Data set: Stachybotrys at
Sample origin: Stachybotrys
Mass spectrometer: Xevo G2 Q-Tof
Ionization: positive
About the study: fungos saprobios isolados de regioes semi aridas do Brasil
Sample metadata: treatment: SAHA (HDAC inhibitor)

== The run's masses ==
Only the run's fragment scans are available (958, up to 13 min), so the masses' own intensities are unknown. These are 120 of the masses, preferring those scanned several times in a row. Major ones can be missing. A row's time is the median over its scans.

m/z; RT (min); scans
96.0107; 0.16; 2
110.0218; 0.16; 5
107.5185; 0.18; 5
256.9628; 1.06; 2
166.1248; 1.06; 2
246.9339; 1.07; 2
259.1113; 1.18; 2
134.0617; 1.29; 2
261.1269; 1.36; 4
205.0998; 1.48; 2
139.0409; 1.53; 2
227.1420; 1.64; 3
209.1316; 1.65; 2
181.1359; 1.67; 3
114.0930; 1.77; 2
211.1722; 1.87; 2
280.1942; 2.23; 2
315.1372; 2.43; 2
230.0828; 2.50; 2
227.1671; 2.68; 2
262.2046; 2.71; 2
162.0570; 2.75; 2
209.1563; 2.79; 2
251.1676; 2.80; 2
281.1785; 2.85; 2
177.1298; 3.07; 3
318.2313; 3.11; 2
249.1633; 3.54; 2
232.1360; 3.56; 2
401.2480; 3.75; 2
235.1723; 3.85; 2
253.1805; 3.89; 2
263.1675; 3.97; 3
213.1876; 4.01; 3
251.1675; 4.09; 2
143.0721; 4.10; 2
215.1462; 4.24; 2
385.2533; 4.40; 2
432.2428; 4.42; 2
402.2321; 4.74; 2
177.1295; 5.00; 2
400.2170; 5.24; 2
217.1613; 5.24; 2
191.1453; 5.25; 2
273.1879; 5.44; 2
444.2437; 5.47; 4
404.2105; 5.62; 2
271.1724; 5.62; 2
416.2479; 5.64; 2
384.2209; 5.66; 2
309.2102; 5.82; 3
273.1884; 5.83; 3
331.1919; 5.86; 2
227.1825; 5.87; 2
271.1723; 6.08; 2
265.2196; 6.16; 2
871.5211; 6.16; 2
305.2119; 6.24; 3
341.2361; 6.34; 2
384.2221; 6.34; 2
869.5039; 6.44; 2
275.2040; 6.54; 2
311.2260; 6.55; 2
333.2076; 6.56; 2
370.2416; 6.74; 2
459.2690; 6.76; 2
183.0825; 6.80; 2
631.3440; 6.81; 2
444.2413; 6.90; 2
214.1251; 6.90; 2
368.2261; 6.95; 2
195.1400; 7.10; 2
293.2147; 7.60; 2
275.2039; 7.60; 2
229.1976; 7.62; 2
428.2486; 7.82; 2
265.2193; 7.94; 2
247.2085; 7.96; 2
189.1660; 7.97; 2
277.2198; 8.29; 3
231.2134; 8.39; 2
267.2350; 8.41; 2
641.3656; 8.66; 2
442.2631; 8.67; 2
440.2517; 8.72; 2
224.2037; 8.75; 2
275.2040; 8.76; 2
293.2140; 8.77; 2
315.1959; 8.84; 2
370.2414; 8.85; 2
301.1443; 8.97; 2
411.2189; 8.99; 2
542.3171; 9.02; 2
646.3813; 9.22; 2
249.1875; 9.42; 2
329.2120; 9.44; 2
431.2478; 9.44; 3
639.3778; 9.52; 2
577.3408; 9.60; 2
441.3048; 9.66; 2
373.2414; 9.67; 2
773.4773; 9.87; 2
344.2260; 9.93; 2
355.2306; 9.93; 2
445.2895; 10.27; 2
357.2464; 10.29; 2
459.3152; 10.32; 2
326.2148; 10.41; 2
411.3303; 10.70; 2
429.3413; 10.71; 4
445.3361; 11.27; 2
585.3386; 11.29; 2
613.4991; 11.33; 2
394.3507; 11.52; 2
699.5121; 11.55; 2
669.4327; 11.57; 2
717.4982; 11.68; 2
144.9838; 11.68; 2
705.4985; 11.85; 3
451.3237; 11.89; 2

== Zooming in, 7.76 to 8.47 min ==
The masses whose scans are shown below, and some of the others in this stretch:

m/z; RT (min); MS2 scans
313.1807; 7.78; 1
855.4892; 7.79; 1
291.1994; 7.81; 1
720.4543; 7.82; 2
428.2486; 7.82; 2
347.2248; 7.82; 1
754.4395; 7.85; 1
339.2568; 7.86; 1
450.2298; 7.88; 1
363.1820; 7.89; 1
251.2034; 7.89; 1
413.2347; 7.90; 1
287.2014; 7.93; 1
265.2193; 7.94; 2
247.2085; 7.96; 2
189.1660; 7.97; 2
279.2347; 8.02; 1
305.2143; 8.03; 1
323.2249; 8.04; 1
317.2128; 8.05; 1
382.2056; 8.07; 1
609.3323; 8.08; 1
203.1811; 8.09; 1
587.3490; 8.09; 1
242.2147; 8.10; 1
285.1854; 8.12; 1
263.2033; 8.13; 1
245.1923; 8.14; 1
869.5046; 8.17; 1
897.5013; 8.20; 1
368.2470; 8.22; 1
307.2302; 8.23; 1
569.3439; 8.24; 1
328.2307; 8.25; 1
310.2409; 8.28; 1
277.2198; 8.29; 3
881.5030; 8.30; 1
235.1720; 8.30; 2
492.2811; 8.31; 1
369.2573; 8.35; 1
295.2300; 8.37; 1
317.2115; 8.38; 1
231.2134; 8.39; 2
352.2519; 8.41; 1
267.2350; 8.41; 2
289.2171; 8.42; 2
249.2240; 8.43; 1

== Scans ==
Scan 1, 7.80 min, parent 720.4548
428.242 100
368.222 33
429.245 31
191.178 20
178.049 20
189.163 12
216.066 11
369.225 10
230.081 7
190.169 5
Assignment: Formula candidates: C43H62NO8+ 0.17; C40H66NO8S+ 0.10.

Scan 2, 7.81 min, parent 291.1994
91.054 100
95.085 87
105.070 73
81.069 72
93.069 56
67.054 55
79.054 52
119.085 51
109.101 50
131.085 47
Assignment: The ion is C18H27O3+.
Peaks: 67.054: C5H7+ | 79.054: C6H7+ | 81.069: C6H9+ | 91.054: C7H7+ | 93.069: C7H9+ | 95.085: C7H11+ | 105.070: C8H9+ | 109.101: C8H13+ | 119.085: C9H11+ | 131.085: C10H11+

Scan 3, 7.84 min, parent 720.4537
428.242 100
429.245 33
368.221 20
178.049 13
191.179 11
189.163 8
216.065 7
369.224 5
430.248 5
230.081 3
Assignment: Formula candidates: C43H62NO8+ 0.15.

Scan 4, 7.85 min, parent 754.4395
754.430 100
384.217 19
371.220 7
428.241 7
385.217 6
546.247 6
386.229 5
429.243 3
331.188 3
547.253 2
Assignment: Ion formula probably C46H60NO8+. Class: Isoindoles and derivatives.
Possible structures for C46H59NO8 [M+H]+ (probability): Chartarlactam Q, CC1CCC2C(C)(C)C(=O)CCC2(C)C12Cc1c(O)cc3c(c1O2)CN(C1OCc2cc(O)c4c(c21)OC1(C4)C(C)CCC2C(C)(C)C(O)CCC21C)C3=O 0.21 | CC1C=CC2C(C)(C)C(O)CCC2(C)C12Cc1c(O)cc3c(c1O2)CN(C1OCc2cc(O)c4c(c21)OC1(C4)C(C)CCC2C(C)(C)C(O)CCC21C)C3=O (in silico) 0.04 | CC1CCC2C(C)(C)C(O)=CCC2(C)C12Cc1c(O)cc3c(c1O2)CN(C1OCc2cc(O)c4c(c21)OC1(C4)C(C)CCC2C(C)(C)C(O)CCC21C)C3=O (in silico) 0.03 | not listed 0.72
Peaks: 331.188: C20H27O4+ | 371.220: C23H31O4+ | 384.217: C23H30NO4+ | 428.241: C25H34NO5+ | 429.243: C29H33O3+ | 546.247: C32H36NO7+ | 754.430: precursor

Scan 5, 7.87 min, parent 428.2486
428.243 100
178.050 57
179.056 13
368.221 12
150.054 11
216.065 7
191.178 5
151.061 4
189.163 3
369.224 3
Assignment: [M+H]+ of C25H33NO5; a weak lead is Stachybomycin E, CC(=O)OC1CCC2(C)C(CCC(C)C23Cc2c(O)cc4c(c2O3)CN=C4O)C1(C)C or something close to it.
Peaks: 150.054: C8H8NO2+ | 178.050: C9H8NO3+ | 189.163: C14H21+ | 191.178: C14H23+ | 216.065: C12H10NO3+ | 368.221: C23H30NO3+ (loss of C2H4O2) | 428.243: precursor

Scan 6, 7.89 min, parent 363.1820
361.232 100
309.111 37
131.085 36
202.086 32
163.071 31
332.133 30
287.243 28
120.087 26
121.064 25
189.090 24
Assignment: Small ions: 131.085 C10H11+.

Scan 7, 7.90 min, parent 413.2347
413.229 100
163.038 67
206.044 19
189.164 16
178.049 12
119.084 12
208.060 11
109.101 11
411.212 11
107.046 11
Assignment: The ion is C25H33O5+.
Peaks: 109.101: C8H13+ | 119.084: C9H11+ | 163.038: C9H7O3+ | 189.164: C14H21+ | 413.229: precursor

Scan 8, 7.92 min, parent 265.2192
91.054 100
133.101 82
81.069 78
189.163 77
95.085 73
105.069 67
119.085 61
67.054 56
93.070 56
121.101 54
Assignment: The ion is C17H29O2+.
Peaks: 67.054: C5H7+ | 81.069: C6H9+ | 91.054: C7H7+ | 93.070: C7H9+ | 95.085: C7H11+ | 105.069: C8H9+ | 119.085: C9H11+ | 189.163: C14H21+ (loss of C3H8O2)

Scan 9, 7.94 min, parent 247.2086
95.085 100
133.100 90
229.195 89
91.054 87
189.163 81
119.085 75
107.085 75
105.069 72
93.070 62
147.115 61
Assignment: A weak lead: FA 17:3, C17H28O2, [M+H-H2O]+.
Peaks: 91.054: C7H7+ | 93.070: C7H9+ | 95.085: C7H11+ | 105.069: C8H9+ | 107.085: C8H11+ | 119.085: C9H11+ | 147.115: C11H15+ | 189.163: C14H21+ (loss of C3H6O) | 229.195: C17H25+ (loss of H2O)

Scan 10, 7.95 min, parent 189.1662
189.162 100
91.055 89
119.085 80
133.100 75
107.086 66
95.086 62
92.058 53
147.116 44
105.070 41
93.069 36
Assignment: The ion is C14H21+.
Peaks: 91.055: C7H7+ (loss of C7H14) | 93.069: C7H9+ (loss of C7H12) | 95.086: C7H11+ (loss of C7H10) | 105.070: C8H9+ (loss of C6H12) | 107.086: C8H11+ (loss of C6H10) | 119.085: C9H11+ (loss of C5H10) | 147.116: C11H15+ (loss of C3H6) | 189.162: precursor

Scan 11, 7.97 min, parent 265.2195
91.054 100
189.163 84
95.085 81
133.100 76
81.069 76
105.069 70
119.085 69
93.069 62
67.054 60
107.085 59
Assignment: Elutes with scan 9, and the two masses fit one molecule, C17H28O2, as [M+H-H2O]+ there and [M+H]+ here. So this ion is probably C17H29O2+.
Peaks: 67.054: C5H7+ | 81.069: C6H9+ | 91.054: C7H7+ | 93.069: C7H9+ | 95.085: C7H11+ | 105.069: C8H9+ | 107.085: C8H11+ | 119.085: C9H11+ | 189.163: C14H21+ (loss of C3H8O2)

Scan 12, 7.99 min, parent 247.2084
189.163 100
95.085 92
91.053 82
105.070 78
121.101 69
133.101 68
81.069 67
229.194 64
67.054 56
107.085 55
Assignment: The ion is C17H27O+.
Peaks: 67.054: C5H7+ | 81.069: C6H9+ | 91.053: C7H7+ | 95.085: C7H11+ | 105.070: C8H9+ | 107.085: C8H11+ | 189.163: C14H21+ (loss of C3H6O) | 229.194: C17H25+ (loss of H2O)

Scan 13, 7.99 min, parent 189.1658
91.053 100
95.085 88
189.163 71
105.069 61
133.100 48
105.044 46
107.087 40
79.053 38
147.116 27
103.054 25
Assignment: The ion is C14H21+.
Peaks: 79.053: C6H7+ | 91.053: C7H7+ (loss of C7H14) | 95.085: C7H11+ (loss of C7H10) | 103.054: C8H7+ (loss of C6H14) | 105.069: C8H9+ (loss of C6H12) | 147.116: C11H15+ (loss of C3H6) | 189.163: precursor

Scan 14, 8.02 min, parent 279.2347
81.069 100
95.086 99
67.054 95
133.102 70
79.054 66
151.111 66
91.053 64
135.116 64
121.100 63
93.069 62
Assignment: The ion is C18H31O2+.
Peaks: 67.054: C5H7+ | 79.054: C6H7+ | 81.069: C6H9+ | 91.053: C7H7+ | 93.069: C7H9+ | 95.086: C7H11+ | 135.116: C10H15+ | 151.111: C10H15O+

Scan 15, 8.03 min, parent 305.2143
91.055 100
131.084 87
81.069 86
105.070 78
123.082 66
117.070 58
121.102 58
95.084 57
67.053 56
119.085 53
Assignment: Small ions: 105.070 C8H9+, 91.055 C7H7+. Commonly read as 91.055 (benzyl or tropylium), though other structures fit.

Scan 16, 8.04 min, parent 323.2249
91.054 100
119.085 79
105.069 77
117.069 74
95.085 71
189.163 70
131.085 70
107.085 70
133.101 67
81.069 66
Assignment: The ion is C19H31O4+.
Peaks: 81.069: C6H9+ | 91.054: C7H7+ | 95.085: C7H11+ | 105.069: C8H9+ | 107.085: C8H11+ | 117.069: C9H9+ | 119.085: C9H11+ | 131.085: C10H11+ | 189.163: C14H21+

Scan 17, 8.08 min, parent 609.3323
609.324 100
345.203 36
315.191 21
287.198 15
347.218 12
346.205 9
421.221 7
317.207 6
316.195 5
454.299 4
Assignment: Ion formula probably C30H50NaO11+.
Peaks: 315.191: C18H28NaO3+ | 317.207: C18H30NaO3+ | 345.203: C19H30NaO4+ | 347.218: C19H32NaO4+ | 609.324: precursor

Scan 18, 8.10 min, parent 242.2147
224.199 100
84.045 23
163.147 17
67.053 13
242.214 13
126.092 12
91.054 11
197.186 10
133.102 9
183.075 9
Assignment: The ion is C14H28NO2+.
Peaks: 67.053: C5H7+ | 91.054: C7H7+ | 126.092: C7H12NO+ | 163.147: C12H19+ | 224.199: C14H26NO+ (loss of H2O)

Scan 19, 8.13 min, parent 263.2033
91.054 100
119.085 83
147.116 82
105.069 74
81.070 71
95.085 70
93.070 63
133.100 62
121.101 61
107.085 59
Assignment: The ion is C17H27O2+.
Peaks: 81.070: C6H9+ | 91.054: C7H7+ | 93.070: C7H9+ | 95.085: C7H11+ | 105.069: C8H9+ | 107.085: C8H11+ | 119.085: C9H11+ | 147.116: C11H15+

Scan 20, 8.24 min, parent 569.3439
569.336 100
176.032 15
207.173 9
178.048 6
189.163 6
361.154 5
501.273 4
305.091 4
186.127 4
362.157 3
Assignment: Neutral losses: C5H8 to 501.273.

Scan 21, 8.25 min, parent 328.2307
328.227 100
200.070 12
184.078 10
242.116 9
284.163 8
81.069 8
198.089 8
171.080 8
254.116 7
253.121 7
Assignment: Ion formula probably C21H30NO2+.

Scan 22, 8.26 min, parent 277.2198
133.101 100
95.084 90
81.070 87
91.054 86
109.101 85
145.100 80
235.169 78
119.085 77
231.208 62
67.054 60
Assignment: The ion is C18H29O2+.
Peaks: 67.054: C5H7+ | 81.070: C6H9+ | 91.054: C7H7+ | 95.084: C7H11+ | 109.101: C8H13+ | 119.085: C9H11+ | 145.100: C11H13+ | 235.169: C15H23O2+ (loss of C3H6)

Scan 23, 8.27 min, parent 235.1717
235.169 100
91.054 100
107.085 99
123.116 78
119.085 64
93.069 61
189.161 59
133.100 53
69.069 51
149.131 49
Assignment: The ion is C15H23O2+.
Peaks: 69.069: C5H9+ | 91.054: C7H7+ | 93.069: C7H9+ | 107.085: C8H11+ | 119.085: C9H11+ | 123.116: C9H15+ | 149.131: C11H17+ (loss of C4H6O2) | 235.169: precursor

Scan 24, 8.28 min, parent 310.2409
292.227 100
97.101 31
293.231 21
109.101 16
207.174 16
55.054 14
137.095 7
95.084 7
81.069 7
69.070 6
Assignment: Ion C18H32NO3+, likely [M+H]+ of C18H31NO3; structure open.
Peaks: 55.054: C4H7+ | 69.070: C5H9+ | 81.069: C6H9+ | 95.084: C7H11+ | 97.101: C7H13+ | 109.101: C8H13+ | 137.095: C9H13O+ | 207.174: C14H23O+ | 292.227: C18H30NO2+ (loss of H2O)

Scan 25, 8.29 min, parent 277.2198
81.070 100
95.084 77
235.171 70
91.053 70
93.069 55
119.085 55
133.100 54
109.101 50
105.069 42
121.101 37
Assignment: The ion is C18H29O2+.
Peaks: 81.070: C6H9+ | 93.069: C7H9+ | 95.084: C7H11+ | 105.069: C8H9+ | 109.101: C8H13+ | 119.085: C9H11+

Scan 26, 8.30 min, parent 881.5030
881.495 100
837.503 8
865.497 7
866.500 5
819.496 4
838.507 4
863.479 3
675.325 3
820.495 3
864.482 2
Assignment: Neutral losses: H2O to 863.479, CO2 to 837.503.

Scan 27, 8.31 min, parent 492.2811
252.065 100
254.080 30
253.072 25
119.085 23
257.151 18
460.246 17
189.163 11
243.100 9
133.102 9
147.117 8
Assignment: Small ions: 147.117 C11H15+, 119.085 C9H11+.

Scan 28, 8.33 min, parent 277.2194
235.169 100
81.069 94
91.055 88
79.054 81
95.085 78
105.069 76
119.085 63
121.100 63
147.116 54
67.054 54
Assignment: The ion is C18H29O2+.
Peaks: 67.054: C5H7+ | 79.054: C6H7+ | 81.069: C6H9+ | 91.055: C7H7+ | 95.085: C7H11+ | 105.069: C8H9+ | 119.085: C9H11+ | 147.116: C11H15+ | 235.169: C15H23O2+ (loss of C3H6)

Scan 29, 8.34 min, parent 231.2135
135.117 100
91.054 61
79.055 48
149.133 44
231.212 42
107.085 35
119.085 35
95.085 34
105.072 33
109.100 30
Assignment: Ion formula probably C17H27+.
Possible structures for C17H26 [M+H]+ (probability): 4b,8,8-trimethyl-1,4,5,6,7,8a,9,10-octahydrophenanthrene, CC1(C)CCCC2(C)C3=C(CC=CC3)CCC12 0.10 | not listed 0.90
Peaks: 91.054: C7H7+ | 95.085: C7H11+ | 107.085: C8H11+ | 109.100: C8H13+ | 119.085: C9H11+ | 135.117: C10H15+ (loss of C7H12) | 149.133: C11H17+ (loss of C6H10) | 231.212: precursor

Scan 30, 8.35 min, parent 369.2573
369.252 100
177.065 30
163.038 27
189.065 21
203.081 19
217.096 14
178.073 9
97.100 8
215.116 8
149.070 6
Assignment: Ion C23H33N2O2+, likely [M+H]+ of C23H32N2O2; structure open.
Peaks: 97.100: C7H13+ | 149.070: C8H9N2O+ | 177.065: C9H9N2O2+ | 178.073: C9H10N2O2+• | 189.065: C10H9N2O2+ | 203.081: C11H11N2O2+ | 217.096: C12H13N2O2+ | 369.252: precursor

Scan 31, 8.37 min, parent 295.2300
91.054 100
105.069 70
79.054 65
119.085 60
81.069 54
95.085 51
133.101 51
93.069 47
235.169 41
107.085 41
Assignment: The ion is C18H31O3+.
Peaks: 79.054: C6H7+ | 81.069: C6H9+ | 91.054: C7H7+ | 93.069: C7H9+ | 95.085: C7H11+ | 105.069: C8H9+ | 107.085: C8H11+ | 119.085: C9H11+ | 235.169: C15H23O2+ (loss of C3H8O)

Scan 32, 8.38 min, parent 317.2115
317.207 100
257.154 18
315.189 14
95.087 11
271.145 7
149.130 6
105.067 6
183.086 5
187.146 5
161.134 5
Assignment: The ion is C18H30NaO3+. Another ion of the same compound would help confirm this.

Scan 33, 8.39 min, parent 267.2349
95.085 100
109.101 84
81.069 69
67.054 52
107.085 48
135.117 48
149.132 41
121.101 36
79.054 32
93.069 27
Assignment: The ion is C17H31O2+.
Peaks: 67.054: C5H7+ | 79.054: C6H7+ | 81.069: C6H9+ | 93.069: C7H9+ | 95.085: C7H11+ | 107.085: C8H11+ | 109.101: C8H13+ | 135.117: C10H15+ | 149.132: C11H17+

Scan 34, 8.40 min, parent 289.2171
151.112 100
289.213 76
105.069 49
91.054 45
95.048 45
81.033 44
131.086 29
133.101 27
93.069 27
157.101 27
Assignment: Ion formula probably C19H29O2+. A better scan would help confirm this.
Possible structures for C19H28O2 [M+H]+ (probability): 18-Methyl-19-nortestosterone, CCC12CCC3C4CCC(=O)C=C4CCC3C1CCC2O 0.04 | Normethandrone, CC1(O)CCC2C3CCC4=CC(=O)CCC4C3CCC21C 0.03 | CC12C=CC(=O)CC1CCC1C3CCCC3(CO)CCC12 0.03 | not listed 0.90
Peaks: 81.033: C5H5O+ | 91.054: C7H7+ | 93.069: C7H9+ | 95.048: C6H7O+ | 105.069: C8H9+ | 131.086: C10H11+ | 151.112: C10H15O+ | 157.101: C12H13+ | 289.213: precursor

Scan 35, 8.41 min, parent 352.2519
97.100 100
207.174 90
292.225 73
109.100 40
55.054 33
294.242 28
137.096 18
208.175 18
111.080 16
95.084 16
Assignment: The ion is C20H34NO4+.
Peaks: 55.054: C4H7+ | 97.100: C7H13+ | 111.080: C7H11O+ | 137.096: C9H13O+ | 207.174: C14H23O+ | 292.225: C18H30NO2+ (loss of C2H4O2) | 294.242: C18H32NO2+ (loss of C2H2O2)

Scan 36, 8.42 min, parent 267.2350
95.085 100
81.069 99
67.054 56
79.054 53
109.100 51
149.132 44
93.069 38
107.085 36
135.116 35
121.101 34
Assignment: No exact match. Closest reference: FA 17:2;O ([M+H-H2O]+ 265.2162), shifted by +2.0157 (+H2). (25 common, 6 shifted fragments) That gives C17H31O2+. Suggests two more hydrogens (a reduced form). The link is tentative.
Peaks: 67.054: C5H7+ | 79.054: C6H7+ | 81.069: C6H9+ | 93.069: C7H9+ | 95.085: C7H11+ | 107.085: C8H11+ | 109.100: C8H13+ | 135.116: C10H15+ | 149.132: C11H17+

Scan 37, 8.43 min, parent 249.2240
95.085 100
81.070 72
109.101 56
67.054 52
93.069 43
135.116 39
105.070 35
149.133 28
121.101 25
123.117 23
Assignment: The ion is C17H29O+.
Peaks: 67.054: C5H7+ | 81.070: C6H9+ | 93.069: C7H9+ | 95.085: C7H11+ | 105.070: C8H9+ | 109.101: C8H13+ | 123.117: C9H15+ | 135.116: C10H15+ | 149.133: C11H17+

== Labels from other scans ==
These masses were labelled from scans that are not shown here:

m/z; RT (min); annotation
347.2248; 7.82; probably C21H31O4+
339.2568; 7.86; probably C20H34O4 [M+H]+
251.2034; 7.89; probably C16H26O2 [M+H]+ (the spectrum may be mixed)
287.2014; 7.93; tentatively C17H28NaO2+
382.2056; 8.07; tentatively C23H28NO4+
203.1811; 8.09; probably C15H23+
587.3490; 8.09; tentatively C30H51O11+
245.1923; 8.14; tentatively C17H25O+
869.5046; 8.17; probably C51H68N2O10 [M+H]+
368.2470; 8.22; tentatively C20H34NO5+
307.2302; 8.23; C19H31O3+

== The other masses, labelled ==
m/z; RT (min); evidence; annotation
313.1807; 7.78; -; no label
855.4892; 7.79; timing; probably [2M+H]+ of the molecule that gives 428.2486 (tentatively Stachybomycin E or an isomer)
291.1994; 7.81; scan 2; C18H27O3+
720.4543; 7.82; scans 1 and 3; no label
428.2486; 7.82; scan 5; tentatively Stachybomycin E or an isomer, C25H33NO5 [M+H]+
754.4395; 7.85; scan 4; tentatively C46H60NO8+
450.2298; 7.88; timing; probably [M+Na]+ of the molecule that gives 428.2486 (tentatively Stachybomycin E or an isomer)
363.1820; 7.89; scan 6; no label
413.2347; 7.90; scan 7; C25H33O5+
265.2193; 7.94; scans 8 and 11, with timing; probably [M+H]+ of the molecule that gives 247.2085 (tentatively FA 17:3)
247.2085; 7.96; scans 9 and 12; tentatively FA 17:3, C17H28O2 [M+H-H2O]+
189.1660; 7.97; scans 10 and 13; C14H21+
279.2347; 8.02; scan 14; C18H31O2+
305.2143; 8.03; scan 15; no label
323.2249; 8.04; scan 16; C19H31O4+
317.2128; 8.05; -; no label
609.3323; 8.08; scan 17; tentatively C30H50NaO11+
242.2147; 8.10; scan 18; C14H28NO2+
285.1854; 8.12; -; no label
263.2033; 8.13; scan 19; C17H27O2+
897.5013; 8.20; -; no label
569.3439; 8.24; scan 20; no label
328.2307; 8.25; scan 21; tentatively C21H30NO2+
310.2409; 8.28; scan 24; probably C18H31NO3 [M+H]+
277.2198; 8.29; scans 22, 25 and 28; C18H29O2+
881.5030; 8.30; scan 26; no label
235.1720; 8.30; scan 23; C15H23O2+
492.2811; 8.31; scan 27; no label
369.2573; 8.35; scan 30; probably C23H32N2O2 [M+H]+
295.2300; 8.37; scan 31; C18H31O3+
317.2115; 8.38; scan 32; probably C18H30NaO3+
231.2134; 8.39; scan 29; tentatively C17H27+
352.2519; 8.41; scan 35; C20H34NO4+
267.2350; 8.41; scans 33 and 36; C17H31O2+
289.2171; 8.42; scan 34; tentatively C19H29O2+
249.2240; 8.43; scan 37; C17H29O+

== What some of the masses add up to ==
- At 7.82 min, 3 masses probably come from one molecule, tentatively Stachybomycin E or an isomer (C25H33NO5): 428.2486 [M+H]+, 450.2298 [M+Na]+ and 855.4892 [2M+H]+.
- At 7.96 min, 2 masses probably come from one molecule, tentatively FA 17:3 (C17H28O2): 247.2085 [M+H-H2O]+ and 265.2193 [M+H]+.